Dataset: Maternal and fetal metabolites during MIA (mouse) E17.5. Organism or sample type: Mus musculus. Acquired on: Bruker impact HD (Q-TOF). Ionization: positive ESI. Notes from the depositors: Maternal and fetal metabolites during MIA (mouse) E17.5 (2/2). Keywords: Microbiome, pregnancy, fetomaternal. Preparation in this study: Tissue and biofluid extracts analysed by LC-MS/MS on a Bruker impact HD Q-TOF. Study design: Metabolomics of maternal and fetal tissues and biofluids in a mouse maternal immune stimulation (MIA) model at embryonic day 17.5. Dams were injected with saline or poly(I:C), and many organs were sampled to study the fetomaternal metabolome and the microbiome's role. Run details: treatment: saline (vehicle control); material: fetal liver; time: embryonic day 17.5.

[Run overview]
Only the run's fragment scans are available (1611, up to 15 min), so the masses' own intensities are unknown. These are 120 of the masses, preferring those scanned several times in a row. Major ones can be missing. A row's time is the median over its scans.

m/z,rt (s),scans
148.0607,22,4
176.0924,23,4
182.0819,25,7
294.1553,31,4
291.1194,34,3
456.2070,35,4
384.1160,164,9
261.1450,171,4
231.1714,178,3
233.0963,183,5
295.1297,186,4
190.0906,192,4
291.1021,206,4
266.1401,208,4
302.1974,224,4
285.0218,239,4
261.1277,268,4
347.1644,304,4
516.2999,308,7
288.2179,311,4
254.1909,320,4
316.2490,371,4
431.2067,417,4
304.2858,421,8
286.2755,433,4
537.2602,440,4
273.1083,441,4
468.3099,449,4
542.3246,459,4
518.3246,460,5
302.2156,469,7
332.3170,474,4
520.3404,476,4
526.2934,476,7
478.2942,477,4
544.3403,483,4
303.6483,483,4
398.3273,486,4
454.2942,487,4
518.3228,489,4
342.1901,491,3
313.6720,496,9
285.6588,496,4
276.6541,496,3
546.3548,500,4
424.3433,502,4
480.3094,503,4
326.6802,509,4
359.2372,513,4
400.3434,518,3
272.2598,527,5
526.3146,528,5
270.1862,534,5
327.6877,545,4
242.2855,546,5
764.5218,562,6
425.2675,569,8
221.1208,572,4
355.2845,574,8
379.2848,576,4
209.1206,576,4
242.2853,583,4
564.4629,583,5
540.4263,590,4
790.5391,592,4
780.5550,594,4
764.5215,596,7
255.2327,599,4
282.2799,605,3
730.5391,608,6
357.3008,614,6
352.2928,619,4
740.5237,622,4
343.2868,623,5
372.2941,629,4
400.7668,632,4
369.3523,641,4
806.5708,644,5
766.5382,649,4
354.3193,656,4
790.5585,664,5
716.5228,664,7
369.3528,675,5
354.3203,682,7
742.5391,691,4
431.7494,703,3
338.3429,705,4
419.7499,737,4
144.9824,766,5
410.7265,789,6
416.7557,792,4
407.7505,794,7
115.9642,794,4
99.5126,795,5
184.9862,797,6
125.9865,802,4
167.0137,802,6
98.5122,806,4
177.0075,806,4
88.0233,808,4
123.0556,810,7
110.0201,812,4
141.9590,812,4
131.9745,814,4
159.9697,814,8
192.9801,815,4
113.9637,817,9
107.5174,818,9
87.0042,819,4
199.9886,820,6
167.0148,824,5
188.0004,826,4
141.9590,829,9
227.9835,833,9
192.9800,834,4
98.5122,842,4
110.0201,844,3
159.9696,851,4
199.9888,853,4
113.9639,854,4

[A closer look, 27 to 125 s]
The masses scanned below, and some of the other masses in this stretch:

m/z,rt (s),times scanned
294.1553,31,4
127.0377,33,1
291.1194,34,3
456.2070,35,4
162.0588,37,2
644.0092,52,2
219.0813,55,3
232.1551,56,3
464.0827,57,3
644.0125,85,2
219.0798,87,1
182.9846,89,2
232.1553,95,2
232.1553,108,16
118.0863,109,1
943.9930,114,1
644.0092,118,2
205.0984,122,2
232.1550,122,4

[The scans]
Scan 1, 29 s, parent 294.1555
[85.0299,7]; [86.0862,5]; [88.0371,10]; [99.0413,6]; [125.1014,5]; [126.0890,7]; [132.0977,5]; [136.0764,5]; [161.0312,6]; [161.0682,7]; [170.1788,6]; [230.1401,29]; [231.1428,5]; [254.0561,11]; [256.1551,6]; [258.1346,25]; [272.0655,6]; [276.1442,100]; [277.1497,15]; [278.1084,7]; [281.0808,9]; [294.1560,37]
C12H24NO7+; most likely C12H23NO7 as [M+H]+. No structure assigned. Confidence 0.75.
Peak assignments:
- 136.0764 = C8H10NO+
- 230.1401 = C11H20NO4+ loss of CH2O2 + H2O
- 258.1346 = C12H20NO5+ loss of 2 H2O
- 276.1442 = C12H22NO6+ loss of H2O
- 294.1560 = C12H24NO7+ precursor

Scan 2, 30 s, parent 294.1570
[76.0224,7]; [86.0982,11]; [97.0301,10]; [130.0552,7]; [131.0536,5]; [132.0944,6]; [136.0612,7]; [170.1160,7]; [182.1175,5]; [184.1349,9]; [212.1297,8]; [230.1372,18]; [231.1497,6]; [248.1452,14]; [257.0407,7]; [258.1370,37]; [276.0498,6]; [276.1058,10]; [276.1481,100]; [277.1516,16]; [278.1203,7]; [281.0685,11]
The ion is C12H24NO7+. A better scan would help confirm this.

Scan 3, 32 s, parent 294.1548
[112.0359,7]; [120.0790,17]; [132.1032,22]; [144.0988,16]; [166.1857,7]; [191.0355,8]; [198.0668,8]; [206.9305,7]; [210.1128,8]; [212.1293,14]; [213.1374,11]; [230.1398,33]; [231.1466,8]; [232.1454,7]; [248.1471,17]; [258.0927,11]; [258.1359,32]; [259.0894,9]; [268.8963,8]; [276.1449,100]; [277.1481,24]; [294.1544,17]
C12H24NO7+; most likely C12H23NO7 as [M+H]+. No structure assigned. Confidence 0.80.
Peak assignments:
- 132.1032 = C6H14NO2+ loss of C6H10O5
- 210.1128 = C11H16NO3+
- 212.1293 = C11H18NO3+
- 230.1398 = C11H20NO4+ loss of CH2O2 + H2O
- 276.1449 = C12H22NO6+ loss of H2O
- 294.1544 = C12H24NO7+ precursor

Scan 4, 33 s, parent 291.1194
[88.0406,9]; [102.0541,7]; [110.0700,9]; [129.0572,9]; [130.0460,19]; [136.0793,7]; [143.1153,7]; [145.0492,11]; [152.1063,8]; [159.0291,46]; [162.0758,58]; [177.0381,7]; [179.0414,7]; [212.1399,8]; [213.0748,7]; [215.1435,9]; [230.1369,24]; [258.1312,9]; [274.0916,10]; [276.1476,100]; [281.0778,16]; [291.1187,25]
Losses from the precursor: NH3 to 274.0916, C5H7NO3 to 162.0758. Low-mass fragments fit 102.0541 C4H8NO2+, 88.0406 C3H6NO2+.

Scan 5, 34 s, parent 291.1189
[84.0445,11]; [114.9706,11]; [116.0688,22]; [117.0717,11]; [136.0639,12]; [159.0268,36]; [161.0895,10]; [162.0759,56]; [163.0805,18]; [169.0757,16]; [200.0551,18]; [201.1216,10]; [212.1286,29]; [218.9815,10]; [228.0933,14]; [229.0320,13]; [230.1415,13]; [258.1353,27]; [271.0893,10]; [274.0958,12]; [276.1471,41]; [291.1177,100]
Best ion formula, uncertain: C11H19N2O7+. This spectrum alone may not be enough to confirm it.

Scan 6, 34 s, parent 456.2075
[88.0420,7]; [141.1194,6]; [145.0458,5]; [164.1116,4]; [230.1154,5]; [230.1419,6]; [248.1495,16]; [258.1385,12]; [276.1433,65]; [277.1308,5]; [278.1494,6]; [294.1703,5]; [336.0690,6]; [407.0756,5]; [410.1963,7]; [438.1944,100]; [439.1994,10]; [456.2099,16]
Best ion formula, uncertain: C18H34NO12+. This spectrum alone may not be enough to confirm it. Confidence 0.60.
Peak assignments:
- 248.1495 = C11H22NO5+
- 276.1433 = C12H22NO6+ loss of C6H12O6
- 294.1703 = C16H24NO4+
- 438.1944 = C18H32NO11+ loss of H2O
- 456.2099 = C18H34NO12+ precursor

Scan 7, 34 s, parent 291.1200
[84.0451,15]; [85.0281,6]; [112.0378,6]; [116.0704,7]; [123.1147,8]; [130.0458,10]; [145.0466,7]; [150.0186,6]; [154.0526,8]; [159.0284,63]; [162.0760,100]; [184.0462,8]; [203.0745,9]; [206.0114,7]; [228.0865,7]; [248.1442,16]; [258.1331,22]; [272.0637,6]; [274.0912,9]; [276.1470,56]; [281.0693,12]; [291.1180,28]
Best ion formula, uncertain: C11H19N2O7+. Confidence 0.57. Class: Carboxylic acids and derivatives.
Peak assignments:
- 84.0451 = C4H6NO+
- 85.0281 = C4H5O2+
- 116.0704 = C5H10NO2+ loss of C6H9NO5
- 150.0186 = C7H4NO3+
- 159.0284 = C6H7O5+ loss of C5H12N2O2
- 162.0760 = C6H12NO4+ loss of C5H7NO3
- 184.0462 = C4H10NO7+ loss of C7H9N
- 228.0865 = C10H14NO5+ loss of CH5NO2
- 274.0912 = C11H16NO7+ loss of NH3
- 291.1180 = C11H19N2O7+ precursor

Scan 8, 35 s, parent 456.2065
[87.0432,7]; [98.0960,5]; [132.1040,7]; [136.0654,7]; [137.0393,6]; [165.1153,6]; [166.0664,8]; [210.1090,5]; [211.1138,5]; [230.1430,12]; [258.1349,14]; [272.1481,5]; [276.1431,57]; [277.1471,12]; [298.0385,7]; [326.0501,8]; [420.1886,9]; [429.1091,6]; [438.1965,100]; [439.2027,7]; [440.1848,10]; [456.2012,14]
C18H34NO12+; most likely C18H33NO12 as [M+H]+. No structure assigned. A better scan would help confirm this. Confidence 0.88.
Peak assignments:
- 87.0432 = C4H7O2+
- 98.0960 = C6H12N+
- 166.0664 = C12H8N+
- 258.1349 = C12H20NO5+ loss of C6H14O7
- 272.1481 = C13H22NO5+ loss of C5H12O7
- 276.1431 = C12H22NO6+ loss of C6H12O6
- 298.0385 = C8H12NO11+ loss of C10H22O
- 420.1886 = C18H30NO10+ loss of 2 H2O
- 438.1965 = C18H32NO11+ loss of H2O
Structure candidates for C18H33NO12 [M+H]+, most likely first:
- CC(C)CC(NCC1(O)OCC(O)C(OC2OC(CO)C(O)C(O)C2O)C1O)C(=O)O 0.26
- CC(C)CC(NCC1(O)OC(CO)C(OC2OC(CO)C(O)C(O)C2O)C1O)C(=O)O 0.16
- none of these 0.58

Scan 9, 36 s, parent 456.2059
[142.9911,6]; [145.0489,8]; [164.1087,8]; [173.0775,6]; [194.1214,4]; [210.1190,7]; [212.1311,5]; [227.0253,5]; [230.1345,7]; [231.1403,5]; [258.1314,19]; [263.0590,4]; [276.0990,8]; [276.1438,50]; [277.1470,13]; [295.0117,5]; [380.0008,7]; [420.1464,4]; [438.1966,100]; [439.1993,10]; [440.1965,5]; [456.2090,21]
Losses from the precursor: H2O to 438.1966, C6H12O6 to 276.1438.

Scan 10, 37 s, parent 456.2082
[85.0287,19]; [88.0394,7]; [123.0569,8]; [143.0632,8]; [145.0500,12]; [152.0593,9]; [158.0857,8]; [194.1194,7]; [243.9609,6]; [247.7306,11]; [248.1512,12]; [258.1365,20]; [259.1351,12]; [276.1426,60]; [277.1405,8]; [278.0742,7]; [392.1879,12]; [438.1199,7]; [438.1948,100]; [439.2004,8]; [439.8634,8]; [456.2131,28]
C18H34NO12+; most likely C18H33NO12 as [M+H]+. No structure assigned. A better scan would help confirm this. Confidence 0.88.
Peak assignments:
- 85.0287 = C4H5O2+
- 88.0394 = C3H6NO2+
- 145.0500 = C6H9O4+
- 248.1512 = C11H22NO5+
- 276.1426 = C12H22NO6+ loss of C6H12O6
- 438.1948 = C18H32NO11+ loss of H2O
Structure candidates for C18H33NO12 [M+H]+, most likely first:
- CC(C)CC(NCC1(O)OCC(O)C(OC2OC(CO)C(O)C(O)C2O)C1O)C(=O)O 0.26
- CC(C)CC(NCC1(O)OC(CO)C(OC2OC(CO)C(O)C(O)C2O)C1O)C(=O)O 0.16
- none of these 0.58

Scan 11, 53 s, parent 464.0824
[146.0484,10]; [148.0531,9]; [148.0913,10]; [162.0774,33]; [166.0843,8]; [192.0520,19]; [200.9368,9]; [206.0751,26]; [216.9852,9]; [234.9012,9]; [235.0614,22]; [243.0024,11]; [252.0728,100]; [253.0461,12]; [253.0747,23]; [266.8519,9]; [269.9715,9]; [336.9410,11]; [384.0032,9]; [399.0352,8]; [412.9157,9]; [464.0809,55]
Best structure, with high confidence: N(6)-(1,2-dicarboxyethyl)-AMP, O=C(O)CC(Nc1ncnc2c1ncn2C1OC(COP(=O)(O)O)C(O)C1O)C(=O)O (C14H18N5O11P, [M+H]+). Confidence 0.97.
Peak assignments:
- 399.0352 = C13H12N4O9P+
- 464.0809 = C14H19N5O11P+ precursor
Structure candidates for C14H18N5O11P [M+H]+, most likely first:
- N(6)-(1,2-dicarboxyethyl)-AMP, O=C(O)CC(Nc1ncnc2c1ncn2C1OC(COP(=O)(O)O)C(O)C1O)C(=O)O 0.97
- none of these 0.03

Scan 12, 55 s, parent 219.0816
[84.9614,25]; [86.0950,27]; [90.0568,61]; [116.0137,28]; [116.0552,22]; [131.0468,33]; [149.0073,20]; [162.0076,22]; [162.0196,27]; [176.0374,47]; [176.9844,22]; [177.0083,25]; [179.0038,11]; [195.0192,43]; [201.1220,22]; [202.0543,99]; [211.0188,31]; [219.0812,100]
Best ion formula, uncertain: C8H15N2O3S+. A better scan would help confirm this.

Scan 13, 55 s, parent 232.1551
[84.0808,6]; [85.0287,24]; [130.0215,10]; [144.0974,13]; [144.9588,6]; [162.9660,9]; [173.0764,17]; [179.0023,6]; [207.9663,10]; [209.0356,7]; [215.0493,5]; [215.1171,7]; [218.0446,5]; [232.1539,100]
The ion is C11H22NO4+.

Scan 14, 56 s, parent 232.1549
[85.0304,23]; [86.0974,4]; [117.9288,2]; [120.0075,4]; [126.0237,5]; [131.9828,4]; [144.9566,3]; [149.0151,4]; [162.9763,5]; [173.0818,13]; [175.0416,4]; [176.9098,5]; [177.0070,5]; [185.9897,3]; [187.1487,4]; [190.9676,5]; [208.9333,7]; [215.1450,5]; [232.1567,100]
Losses from the precursor: C3H9N to 173.0818, C6H10O4 to 86.0974. Low-mass fragments fit 86.0974 C5H12N+. Commonly read as 86.0974 (leucine or isoleucine immonium), though other structures fit.

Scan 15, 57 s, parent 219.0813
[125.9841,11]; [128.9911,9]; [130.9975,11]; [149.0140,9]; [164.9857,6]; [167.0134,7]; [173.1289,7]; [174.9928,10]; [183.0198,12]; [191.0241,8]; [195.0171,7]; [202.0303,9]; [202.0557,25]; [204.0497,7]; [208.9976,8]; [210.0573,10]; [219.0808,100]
Best ion formula, uncertain: C8H15N2O3S+. A better scan would help confirm this.

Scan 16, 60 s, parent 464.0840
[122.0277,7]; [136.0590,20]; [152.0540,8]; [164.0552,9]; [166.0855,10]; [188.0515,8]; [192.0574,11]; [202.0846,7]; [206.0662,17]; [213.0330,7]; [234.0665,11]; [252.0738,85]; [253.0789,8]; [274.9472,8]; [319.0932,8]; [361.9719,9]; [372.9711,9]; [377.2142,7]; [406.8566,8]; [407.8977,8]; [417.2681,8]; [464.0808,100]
Likely N(6)-(1,2-dicarboxyethyl)-AMP, O=C(O)CC(Nc1ncnc2c1ncn2C1OC(COP(=O)(O)O)C(O)C1O)C(=O)O or a close isomer (C14H18N5O11P, [M+H]+). Confidence 0.75. Class: Purine nucleotides.
Peak assignments:
- 164.0552 = C5H10NO5+
- 464.0808 = C14H19N5O11P+ precursor
Structure candidates for C14H18N5O11P [M+H]+, most likely first:
- N(6)-(1,2-dicarboxyethyl)-AMP, O=C(O)CC(Nc1ncnc2c1ncn2C1OC(COP(=O)(O)O)C(O)C1O)C(=O)O 0.43
- none of these 0.57

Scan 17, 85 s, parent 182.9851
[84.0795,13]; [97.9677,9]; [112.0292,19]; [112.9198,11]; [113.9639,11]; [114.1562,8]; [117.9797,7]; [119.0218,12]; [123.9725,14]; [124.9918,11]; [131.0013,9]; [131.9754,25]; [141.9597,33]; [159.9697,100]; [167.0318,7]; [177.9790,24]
Likely inorganic or metal-containing ion. Confidence 0.80.

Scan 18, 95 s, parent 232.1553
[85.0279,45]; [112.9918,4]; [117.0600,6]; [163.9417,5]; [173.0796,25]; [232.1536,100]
Best ion formula, uncertain: C11H22NO4+. Confidence 0.61.
Peak assignments:
- 85.0279 = C4H5O2+ loss of C7H17NO2
- 173.0796 = C8H13O4+ loss of C3H9N
- 232.1536 = C11H22NO4+ precursor

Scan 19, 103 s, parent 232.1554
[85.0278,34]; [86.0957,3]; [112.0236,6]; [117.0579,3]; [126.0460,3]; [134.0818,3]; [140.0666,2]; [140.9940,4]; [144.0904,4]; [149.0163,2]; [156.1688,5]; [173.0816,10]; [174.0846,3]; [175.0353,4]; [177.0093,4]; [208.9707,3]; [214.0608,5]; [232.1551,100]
Best ion formula, uncertain: C11H22NO4+. Confidence 0.86.
Peak assignments:
- 85.0278 = C4H5O2+ loss of C7H17NO2
- 86.0957 = C5H12N+ loss of C6H10O4
- 134.0818 = C5H12NO3+ loss of C6H10O
- 173.0816 = C8H13O4+ loss of C3H9N
- 232.1551 = C11H22NO4+ precursor

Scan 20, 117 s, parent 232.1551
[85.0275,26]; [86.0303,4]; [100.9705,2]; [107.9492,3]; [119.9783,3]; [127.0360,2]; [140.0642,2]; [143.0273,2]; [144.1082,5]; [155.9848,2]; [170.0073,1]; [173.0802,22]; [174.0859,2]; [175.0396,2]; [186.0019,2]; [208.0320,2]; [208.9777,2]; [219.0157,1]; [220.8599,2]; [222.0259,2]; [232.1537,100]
The ion is C11H22NO4+. Confidence 1.00. Class: Fatty Acyls.
Peak assignments:
- 85.0275 = C4H5O2+ loss of C7H17NO2
- 173.0802 = C8H13O4+ loss of C3H9N
- 232.1537 = C11H22NO4+ precursor

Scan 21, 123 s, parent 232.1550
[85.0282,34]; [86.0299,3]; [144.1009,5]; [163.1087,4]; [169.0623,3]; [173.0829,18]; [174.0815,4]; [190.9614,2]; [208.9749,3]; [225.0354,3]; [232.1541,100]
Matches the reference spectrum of CAR 4:0: C11H21NO4, ion [M+H]+. Belongs to acylcarnitine.
Peak assignments:
- 85.0282 = C4H5O2+ loss of C7H17NO2
- 144.1009 = C7H14NO2+ loss of C4H8O2
- 232.1541 = C11H22NO4+ precursor

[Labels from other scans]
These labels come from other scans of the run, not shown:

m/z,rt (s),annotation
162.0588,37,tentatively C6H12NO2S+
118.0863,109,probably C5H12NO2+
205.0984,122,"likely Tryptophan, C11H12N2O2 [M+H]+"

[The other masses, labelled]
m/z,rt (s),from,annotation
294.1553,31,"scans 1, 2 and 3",probably C12H23NO7 [M+H]+
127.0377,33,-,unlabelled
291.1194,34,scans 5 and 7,tentatively C11H19N2O7+
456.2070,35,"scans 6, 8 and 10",probably C18H33NO12 [M+H]+
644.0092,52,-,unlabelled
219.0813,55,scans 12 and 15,tentatively C8H15N2O3S+
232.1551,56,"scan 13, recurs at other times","probably C11H22NO4+ (perhaps background, or a peak's tail)"
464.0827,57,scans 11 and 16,"N(6)-(1,2-dicarboxyethyl)-AMP, C14H18N5O11P [M+H]+"
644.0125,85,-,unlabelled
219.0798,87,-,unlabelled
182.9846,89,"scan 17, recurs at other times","probably an inorganic or metal-containing ion (perhaps background, or a peak's tail)"
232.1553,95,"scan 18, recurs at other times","tentatively C11H22NO4+ (perhaps background, or a peak's tail)"
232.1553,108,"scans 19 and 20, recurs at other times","tentatively C11H22NO4+ (perhaps background, or a peak's tail)"
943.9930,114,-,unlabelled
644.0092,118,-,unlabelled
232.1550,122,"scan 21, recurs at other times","putatively CAR 4:0, C11H21NO4 [M+H]+ (perhaps background, or a peak's tail)"